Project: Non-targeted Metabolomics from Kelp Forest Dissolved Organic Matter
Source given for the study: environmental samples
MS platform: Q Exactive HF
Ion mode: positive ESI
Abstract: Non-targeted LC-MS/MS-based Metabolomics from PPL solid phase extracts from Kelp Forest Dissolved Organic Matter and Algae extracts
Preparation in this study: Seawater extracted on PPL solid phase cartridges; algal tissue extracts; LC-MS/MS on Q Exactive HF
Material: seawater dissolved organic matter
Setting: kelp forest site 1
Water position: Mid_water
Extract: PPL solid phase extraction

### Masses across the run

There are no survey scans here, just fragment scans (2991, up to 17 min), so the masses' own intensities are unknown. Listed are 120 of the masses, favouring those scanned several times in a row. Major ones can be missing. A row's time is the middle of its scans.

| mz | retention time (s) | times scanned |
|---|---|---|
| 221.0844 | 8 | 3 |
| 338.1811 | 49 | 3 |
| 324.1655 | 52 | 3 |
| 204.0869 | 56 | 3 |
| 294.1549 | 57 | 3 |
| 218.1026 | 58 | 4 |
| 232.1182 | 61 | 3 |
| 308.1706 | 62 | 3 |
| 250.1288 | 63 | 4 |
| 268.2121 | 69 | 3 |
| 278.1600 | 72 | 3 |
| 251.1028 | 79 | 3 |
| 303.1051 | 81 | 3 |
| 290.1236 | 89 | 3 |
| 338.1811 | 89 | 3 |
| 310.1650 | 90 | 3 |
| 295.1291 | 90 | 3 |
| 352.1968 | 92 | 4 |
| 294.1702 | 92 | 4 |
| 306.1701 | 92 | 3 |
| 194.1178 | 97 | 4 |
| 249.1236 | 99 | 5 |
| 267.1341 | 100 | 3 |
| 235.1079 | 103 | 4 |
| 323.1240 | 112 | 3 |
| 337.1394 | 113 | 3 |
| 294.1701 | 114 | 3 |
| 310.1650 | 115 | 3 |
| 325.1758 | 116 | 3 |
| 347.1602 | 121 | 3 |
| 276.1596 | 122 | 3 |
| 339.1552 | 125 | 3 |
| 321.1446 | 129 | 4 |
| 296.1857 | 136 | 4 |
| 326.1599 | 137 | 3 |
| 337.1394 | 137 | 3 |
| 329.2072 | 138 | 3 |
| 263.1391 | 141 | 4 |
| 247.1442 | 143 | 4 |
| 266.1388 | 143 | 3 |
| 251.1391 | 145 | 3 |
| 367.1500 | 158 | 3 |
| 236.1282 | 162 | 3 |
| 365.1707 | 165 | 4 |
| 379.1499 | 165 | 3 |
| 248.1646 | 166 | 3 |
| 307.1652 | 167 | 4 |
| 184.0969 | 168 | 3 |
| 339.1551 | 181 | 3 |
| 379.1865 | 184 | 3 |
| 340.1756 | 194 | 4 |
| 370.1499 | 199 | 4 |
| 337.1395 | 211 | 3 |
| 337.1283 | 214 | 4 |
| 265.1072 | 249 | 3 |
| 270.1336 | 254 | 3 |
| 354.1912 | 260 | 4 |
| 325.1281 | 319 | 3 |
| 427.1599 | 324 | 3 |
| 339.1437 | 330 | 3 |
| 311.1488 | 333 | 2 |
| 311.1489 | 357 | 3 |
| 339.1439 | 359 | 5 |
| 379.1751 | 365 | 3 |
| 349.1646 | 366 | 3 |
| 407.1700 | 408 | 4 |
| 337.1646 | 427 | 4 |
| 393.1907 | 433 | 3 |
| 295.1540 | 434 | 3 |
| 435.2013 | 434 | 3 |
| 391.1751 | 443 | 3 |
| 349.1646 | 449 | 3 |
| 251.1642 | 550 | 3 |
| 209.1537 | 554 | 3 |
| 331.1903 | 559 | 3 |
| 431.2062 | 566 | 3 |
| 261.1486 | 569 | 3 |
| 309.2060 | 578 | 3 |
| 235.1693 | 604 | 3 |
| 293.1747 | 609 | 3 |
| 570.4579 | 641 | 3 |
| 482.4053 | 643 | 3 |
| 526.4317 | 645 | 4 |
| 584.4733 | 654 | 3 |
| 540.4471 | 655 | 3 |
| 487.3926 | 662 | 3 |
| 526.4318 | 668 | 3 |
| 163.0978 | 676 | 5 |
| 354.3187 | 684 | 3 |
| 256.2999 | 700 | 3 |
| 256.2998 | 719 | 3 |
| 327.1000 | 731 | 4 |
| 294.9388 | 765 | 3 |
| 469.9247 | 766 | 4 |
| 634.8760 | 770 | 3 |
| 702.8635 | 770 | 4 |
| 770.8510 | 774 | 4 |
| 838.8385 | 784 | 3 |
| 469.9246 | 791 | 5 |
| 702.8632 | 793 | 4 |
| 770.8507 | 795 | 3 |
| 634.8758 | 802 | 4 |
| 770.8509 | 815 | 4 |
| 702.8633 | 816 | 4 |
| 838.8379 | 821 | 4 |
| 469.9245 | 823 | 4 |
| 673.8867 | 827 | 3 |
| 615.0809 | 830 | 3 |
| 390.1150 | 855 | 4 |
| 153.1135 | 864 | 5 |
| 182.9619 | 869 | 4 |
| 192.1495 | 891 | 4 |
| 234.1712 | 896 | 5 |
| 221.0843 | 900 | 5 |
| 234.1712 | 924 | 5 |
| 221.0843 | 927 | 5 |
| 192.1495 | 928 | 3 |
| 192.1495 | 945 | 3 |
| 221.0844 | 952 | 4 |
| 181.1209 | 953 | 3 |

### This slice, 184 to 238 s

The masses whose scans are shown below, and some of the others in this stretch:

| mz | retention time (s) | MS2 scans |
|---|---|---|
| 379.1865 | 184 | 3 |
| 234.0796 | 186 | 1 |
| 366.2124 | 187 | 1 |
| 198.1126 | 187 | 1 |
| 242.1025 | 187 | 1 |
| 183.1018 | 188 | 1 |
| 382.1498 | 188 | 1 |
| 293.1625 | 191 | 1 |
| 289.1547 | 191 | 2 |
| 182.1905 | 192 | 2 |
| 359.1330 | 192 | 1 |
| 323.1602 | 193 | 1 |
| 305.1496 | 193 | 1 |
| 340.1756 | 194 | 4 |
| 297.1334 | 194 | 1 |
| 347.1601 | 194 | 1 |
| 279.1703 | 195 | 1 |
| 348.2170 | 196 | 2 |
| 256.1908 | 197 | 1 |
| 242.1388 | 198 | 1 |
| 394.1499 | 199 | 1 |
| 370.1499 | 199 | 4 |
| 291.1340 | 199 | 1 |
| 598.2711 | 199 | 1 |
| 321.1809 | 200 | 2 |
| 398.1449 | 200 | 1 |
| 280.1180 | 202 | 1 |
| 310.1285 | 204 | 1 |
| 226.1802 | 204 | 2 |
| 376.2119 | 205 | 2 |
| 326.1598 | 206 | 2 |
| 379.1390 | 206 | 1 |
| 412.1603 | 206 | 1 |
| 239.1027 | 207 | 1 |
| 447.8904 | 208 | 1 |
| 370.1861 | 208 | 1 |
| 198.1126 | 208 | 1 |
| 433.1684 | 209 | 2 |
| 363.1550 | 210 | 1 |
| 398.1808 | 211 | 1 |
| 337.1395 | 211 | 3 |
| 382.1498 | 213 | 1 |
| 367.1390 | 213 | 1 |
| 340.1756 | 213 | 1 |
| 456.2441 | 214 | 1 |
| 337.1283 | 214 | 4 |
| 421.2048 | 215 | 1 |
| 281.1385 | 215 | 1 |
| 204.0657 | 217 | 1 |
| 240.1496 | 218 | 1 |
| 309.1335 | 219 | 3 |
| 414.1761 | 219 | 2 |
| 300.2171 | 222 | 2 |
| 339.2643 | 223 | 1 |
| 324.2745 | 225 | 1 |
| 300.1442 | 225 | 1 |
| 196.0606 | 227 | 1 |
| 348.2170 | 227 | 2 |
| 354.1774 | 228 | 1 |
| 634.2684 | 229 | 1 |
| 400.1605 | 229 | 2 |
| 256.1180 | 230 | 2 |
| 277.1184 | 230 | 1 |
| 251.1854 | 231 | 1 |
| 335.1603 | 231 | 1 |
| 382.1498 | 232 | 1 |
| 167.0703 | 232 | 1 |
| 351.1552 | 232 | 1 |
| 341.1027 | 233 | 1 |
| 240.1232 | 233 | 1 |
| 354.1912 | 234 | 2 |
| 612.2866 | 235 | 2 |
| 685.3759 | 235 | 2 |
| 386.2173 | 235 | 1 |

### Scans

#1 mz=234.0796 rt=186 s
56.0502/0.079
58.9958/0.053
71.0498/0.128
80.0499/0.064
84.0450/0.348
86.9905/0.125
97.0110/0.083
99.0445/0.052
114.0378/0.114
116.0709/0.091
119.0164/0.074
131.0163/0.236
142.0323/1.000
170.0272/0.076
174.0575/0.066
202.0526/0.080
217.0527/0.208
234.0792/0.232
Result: Likely formula C9H15NO4S ([M+H]+, ion C9H16NO4S+).

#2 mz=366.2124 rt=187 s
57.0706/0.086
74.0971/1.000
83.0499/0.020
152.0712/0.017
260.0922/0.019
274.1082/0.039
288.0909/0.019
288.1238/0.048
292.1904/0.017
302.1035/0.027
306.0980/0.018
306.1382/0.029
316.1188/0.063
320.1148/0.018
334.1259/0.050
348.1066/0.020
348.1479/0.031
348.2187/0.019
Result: Tentative formulas, best first: C16H32NO8+, score 0.26. Fragments with one fitting formula: 74.0971 C4H12N+.

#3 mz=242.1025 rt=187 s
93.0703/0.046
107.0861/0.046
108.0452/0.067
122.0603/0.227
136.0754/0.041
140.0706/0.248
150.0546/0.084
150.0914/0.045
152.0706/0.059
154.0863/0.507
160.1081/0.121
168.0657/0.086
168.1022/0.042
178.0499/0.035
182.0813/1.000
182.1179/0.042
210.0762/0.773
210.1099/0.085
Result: Likely formula C11H15NO5 ([M+H]+, ion C11H16NO5+).

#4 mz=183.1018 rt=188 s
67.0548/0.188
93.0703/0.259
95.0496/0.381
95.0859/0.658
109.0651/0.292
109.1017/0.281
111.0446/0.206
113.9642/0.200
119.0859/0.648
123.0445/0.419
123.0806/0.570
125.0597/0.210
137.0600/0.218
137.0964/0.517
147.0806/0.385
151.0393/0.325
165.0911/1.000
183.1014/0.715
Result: Ion formula C10H15O3+; adduct and structure open.

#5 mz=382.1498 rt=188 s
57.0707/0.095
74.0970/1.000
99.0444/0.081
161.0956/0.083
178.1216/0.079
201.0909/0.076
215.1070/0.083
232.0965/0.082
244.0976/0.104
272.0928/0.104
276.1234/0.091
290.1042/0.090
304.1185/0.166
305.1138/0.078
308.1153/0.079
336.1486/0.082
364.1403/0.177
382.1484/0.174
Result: Tentative composition C18H24NO8+. This ion alone may not settle the call.

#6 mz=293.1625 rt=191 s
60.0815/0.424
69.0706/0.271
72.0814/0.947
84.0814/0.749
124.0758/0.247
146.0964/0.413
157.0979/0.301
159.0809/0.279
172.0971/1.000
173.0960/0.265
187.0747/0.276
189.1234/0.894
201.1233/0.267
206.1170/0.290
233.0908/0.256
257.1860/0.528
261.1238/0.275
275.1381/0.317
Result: Losses from the precursor: HCl to 257.1860. Fragments with one fitting formula: 172.0971 C8H14NO3+, 157.0979 C7H13N2O2+, 146.0964 C10H12N+, 84.0814 C5H10N+, 72.0814 C4H10N+.

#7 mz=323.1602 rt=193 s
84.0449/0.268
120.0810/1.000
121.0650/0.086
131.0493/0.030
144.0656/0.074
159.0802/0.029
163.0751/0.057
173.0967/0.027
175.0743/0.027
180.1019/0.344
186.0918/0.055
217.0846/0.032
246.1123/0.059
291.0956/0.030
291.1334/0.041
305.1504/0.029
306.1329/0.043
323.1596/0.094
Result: Ion formula C16H23N2O5+; adduct and structure open.

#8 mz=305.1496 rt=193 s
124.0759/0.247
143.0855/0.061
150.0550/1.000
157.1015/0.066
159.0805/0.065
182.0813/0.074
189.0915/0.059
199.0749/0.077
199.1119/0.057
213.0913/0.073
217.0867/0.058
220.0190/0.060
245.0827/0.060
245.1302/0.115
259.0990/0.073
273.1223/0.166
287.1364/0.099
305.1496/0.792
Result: Ion formula C16H21N2O4+; adduct and structure open. This ion alone may not settle the call.

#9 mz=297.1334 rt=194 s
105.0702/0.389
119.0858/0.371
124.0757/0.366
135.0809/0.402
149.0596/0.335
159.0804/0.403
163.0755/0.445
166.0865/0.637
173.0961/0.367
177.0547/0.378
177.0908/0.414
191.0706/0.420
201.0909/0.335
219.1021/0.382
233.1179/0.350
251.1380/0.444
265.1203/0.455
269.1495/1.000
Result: Tentative composition C15H21O6+.

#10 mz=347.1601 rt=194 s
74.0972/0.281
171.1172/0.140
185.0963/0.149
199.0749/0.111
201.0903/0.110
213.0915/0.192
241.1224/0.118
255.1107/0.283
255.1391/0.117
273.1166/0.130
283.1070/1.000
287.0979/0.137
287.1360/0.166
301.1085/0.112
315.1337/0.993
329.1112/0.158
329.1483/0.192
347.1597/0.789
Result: Likely formula C18H22N2O5 ([M+H]+, ion C18H23N2O5+).

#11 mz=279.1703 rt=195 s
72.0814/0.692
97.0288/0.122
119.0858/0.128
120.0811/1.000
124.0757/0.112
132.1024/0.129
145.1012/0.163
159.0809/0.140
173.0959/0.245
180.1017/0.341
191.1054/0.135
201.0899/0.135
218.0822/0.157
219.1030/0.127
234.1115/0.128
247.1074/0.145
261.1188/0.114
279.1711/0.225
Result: Likely formula C15H22N2O3 ([M+H]+, ion C15H23N2O3+). Likely class: Carboxylic acids and derivatives.
Possible structures for C15H22N2O3 [M+H]+ (probability):
  0.39 COC(=O)C(Cc1ccccc1)NC(=O)C(N)C(C)C
  0.03 2-[(3-amino-4-methylpentanoyl)amino]-3-phenylpropanoic acid, CC(C)C(N)CC(=O)NC(Cc1ccccc1)C(=O)O
  0.03 2-(3-aminohexanoylamino)-3-phenylpropanoic acid, CCCC(N)CC(=O)NC(Cc1ccccc1)C(=O)O
  0.55 other

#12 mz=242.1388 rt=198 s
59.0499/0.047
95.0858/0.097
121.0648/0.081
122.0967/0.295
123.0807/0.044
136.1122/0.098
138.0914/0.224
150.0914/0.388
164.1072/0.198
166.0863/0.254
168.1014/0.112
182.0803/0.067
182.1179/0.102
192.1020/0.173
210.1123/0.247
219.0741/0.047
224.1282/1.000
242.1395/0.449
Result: Likely formula C12H19NO4 ([M+H]+, ion C12H20NO4+).

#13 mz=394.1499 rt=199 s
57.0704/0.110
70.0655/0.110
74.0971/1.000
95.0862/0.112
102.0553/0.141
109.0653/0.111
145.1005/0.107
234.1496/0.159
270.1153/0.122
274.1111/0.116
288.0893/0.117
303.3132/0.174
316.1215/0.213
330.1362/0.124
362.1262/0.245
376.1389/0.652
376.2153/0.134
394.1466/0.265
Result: Tentative composition C19H24NO8+.

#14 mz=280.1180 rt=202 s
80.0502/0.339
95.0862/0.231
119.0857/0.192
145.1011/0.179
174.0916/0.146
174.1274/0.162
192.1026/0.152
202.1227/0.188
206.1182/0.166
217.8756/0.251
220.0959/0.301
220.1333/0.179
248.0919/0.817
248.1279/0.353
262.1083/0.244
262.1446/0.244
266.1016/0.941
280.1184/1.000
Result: Tentative composition C14H18NO5+.

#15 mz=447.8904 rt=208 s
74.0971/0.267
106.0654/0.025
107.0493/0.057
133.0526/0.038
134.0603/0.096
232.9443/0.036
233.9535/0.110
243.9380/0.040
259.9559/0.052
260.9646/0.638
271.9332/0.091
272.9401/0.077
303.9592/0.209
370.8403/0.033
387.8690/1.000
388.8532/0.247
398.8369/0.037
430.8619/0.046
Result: Reads as inorganic or metal-containing ion.

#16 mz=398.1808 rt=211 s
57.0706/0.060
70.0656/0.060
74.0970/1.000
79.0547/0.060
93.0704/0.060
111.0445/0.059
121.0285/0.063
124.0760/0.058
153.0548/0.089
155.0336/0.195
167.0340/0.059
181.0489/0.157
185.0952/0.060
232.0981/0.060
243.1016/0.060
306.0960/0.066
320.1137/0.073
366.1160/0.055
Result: Tentative composition C19H28NO8+.

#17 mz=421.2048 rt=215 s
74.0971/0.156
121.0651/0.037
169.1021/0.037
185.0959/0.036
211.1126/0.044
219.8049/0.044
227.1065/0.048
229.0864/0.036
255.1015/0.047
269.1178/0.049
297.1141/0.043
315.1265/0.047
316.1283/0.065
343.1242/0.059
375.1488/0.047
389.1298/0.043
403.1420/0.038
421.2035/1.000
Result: Tentative composition C17H34NaO10+. This ion alone may not settle the call.

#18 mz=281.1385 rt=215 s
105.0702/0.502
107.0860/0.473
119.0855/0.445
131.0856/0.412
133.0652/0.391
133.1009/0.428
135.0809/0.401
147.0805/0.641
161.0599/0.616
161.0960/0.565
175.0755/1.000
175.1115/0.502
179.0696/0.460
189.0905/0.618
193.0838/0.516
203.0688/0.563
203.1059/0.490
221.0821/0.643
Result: Likely formula C15H20O5 ([M+H]+, ion C15H21O5+).
Possible structures for C15H20O5 [M+H]+ (probability):
  0.12 CC1=C2CCC(C)C3CCC4(C)OOC23C(OC1=O)O4
  0.03 C=C1C(=O)OC2C1CCC(C)C1(CCC(=O)O1)C2(C)O
  0.85 other

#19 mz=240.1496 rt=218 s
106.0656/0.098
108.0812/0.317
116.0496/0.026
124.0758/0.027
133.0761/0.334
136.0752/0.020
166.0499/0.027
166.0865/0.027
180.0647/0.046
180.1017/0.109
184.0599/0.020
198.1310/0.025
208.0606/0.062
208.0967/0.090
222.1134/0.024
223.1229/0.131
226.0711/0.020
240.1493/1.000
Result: Tentatively Ditolylguanidine, Cc1ccccc1N=C(N)Nc1ccccc1C (C15H17N3, [M+H]+). This spectrum alone may not be enough to confirm it.
Possible structures for C15H17N3 [M+H]+ (probability):
  0.67 Ditolylguanidine, Cc1ccccc1N=C(N)Nc1ccccc1C
  0.33 other

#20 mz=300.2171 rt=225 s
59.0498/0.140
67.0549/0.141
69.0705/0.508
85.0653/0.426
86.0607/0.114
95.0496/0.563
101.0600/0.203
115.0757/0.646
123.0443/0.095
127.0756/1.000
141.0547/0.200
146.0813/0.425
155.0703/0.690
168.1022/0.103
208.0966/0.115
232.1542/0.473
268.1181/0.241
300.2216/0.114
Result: Tentative composition C16H30NO4+.

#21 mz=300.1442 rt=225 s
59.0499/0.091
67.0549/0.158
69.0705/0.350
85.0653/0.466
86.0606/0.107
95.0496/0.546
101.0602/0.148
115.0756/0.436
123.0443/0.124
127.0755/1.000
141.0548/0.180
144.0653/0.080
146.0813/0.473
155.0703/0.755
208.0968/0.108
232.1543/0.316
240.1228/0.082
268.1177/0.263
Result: Likely formula C14H21NO6 ([M+H]+, ion C14H22NO6+).

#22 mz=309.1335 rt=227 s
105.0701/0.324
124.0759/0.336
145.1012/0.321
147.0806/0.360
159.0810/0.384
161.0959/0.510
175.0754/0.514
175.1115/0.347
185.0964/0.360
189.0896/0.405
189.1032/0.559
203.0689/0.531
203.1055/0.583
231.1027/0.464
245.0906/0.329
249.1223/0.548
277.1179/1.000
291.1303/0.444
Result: Losses from the precursor: C6H10O5 to 147.0806. Fragments with one fitting formula: 145.1012 C11H13+, 124.0759 C7H10NO+, 105.0701 C8H9+.

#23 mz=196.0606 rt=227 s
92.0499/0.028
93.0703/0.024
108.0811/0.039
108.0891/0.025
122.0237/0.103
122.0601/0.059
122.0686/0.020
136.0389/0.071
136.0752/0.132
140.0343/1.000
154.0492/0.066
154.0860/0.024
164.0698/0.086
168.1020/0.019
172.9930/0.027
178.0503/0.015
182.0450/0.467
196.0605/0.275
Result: Likely formula C9H9NO4 ([M+H]+, ion C9H10NO4+). Likely class: Pyridines and derivatives.
Possible structures for C9H9NO4 [M+H]+ (probability):
  0.37 COC(=O)c1cccc(C(=O)OC)n1
  0.63 other

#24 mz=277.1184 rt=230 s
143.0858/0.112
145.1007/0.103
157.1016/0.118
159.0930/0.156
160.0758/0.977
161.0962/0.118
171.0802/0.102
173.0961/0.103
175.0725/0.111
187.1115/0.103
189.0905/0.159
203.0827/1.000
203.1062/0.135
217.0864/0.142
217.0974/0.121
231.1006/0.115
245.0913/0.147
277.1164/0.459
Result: Likely formula C14H16N2O4 ([M+H]+, ion C14H17N2O4+).
Possible structures for C14H16N2O4 [M+H]+ (probability):
  0.15 COC(=O)CC(=O)NCCc1c[nH]c2ccc(O)cc12 (in silico)
  0.04 Bufobutanoic Acid, O=C(O)CCC(=O)NCCc1c[nH]c2ccc(O)cc12
  0.81 other

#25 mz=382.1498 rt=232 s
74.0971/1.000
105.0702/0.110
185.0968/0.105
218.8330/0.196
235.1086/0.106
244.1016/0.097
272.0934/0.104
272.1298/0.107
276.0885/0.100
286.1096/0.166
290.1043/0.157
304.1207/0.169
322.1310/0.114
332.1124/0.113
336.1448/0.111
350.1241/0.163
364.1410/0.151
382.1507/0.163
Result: Tentative composition C18H24NO8+.

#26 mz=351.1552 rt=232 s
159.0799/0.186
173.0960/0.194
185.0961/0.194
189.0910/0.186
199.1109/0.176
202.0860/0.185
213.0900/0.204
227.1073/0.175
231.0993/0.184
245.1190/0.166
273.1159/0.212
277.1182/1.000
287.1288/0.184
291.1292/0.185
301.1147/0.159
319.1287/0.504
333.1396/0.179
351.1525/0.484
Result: Tentative composition C17H23N2O6+. This spectrum alone may not be enough to confirm it.

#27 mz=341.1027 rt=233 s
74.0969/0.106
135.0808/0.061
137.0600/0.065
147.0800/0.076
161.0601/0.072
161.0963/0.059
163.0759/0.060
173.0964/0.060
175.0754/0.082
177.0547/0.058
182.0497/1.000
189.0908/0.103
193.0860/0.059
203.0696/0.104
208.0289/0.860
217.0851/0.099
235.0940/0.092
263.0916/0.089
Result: Fragments with one fitting formula: 135.0808 C9H11O+, 74.0969 C4H12N+.

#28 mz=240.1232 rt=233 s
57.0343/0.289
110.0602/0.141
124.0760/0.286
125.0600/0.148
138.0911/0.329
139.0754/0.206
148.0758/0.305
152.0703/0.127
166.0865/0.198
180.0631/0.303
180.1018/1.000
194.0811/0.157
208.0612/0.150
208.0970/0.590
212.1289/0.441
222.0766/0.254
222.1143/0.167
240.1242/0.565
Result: Ion formula C12H18NO4+; adduct and structure open.

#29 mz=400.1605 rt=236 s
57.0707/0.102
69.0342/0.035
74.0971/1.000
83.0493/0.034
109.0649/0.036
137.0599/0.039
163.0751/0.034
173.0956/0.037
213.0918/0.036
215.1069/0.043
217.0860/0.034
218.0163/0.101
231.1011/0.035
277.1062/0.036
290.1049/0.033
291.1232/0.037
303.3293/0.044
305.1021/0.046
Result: Tentative composition C18H26NO9+. A better scan would help confirm this.

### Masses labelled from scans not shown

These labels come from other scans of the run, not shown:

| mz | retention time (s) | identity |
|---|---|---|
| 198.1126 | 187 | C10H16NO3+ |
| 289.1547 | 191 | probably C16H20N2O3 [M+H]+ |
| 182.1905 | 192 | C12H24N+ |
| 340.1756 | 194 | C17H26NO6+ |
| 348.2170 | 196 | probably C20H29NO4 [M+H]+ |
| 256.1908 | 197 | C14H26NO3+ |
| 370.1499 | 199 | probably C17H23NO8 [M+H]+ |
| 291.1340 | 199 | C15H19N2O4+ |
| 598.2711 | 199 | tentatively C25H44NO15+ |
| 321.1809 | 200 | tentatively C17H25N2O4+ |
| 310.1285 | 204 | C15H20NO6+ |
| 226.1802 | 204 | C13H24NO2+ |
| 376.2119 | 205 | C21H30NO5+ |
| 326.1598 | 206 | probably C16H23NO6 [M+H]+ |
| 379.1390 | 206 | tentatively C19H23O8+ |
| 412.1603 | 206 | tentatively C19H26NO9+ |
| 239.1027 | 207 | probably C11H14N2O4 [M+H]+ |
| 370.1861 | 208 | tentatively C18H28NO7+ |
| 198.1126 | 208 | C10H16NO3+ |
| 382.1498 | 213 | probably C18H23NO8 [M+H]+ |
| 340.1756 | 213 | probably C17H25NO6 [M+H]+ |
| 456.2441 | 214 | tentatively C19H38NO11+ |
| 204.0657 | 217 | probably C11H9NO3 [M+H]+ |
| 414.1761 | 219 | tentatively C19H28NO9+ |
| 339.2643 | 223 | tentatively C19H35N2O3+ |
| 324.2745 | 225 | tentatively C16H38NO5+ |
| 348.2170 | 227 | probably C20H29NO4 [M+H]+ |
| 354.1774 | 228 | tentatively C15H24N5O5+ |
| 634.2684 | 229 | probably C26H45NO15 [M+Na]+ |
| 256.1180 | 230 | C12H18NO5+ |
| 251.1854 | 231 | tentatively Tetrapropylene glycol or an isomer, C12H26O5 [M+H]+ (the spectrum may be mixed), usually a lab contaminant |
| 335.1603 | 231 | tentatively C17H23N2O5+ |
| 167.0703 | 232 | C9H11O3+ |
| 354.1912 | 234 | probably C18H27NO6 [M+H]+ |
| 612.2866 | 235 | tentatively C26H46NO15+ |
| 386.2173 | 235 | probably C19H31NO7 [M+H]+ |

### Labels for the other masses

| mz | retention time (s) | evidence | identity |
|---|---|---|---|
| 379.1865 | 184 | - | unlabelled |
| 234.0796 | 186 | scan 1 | probably C9H15NO4S [M+H]+ |
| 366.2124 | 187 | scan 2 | unlabelled |
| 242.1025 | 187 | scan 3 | probably C11H15NO5 [M+H]+ |
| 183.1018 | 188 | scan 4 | C10H15O3+ |
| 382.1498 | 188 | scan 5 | tentatively C18H24NO8+ |
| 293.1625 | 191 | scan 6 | unlabelled |
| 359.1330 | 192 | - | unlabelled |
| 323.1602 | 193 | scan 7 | C16H23N2O5+ |
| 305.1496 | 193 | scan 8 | probably C16H21N2O4+ |
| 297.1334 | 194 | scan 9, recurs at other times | tentatively C15H21O6+ (perhaps background, or a peak's tail) |
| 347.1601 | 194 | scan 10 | probably C18H22N2O5 [M+H]+ |
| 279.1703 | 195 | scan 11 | probably C15H22N2O3 [M+H]+ |
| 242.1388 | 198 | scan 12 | probably C12H19NO4 [M+H]+ |
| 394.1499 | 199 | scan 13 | tentatively C19H24NO8+ |
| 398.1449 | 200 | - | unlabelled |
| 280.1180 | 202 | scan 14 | tentatively C14H18NO5+ |
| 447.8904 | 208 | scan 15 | probably an inorganic or metal-containing ion |
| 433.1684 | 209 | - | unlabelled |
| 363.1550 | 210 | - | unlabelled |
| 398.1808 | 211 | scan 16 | tentatively C19H28NO8+ |
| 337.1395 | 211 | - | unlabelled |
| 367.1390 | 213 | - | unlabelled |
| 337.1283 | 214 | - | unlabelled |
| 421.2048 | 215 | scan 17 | tentatively C17H34NaO10+ |
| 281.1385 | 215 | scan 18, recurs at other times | probably C15H20O5 [M+H]+ (perhaps background, or a peak's tail) |
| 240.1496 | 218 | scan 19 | tentatively Ditolylguanidine, C15H17N3 [M+H]+, usually a lab contaminant |
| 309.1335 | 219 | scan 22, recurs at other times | unlabelled (perhaps background, or a peak's tail) |
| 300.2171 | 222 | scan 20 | tentatively C16H30NO4+ |
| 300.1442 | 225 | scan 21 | probably C14H21NO6 [M+H]+ |
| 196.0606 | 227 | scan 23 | probably C9H9NO4 [M+H]+ |
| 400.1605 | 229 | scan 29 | tentatively C18H26NO9+ |
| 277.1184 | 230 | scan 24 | probably C14H16N2O4 [M+H]+ |
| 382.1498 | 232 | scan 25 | tentatively C18H24NO8+ |
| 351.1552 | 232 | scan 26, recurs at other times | tentatively C17H23N2O6+ (perhaps background, or a peak's tail) |
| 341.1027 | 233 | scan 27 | unlabelled |
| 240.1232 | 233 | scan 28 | C12H18NO4+ |
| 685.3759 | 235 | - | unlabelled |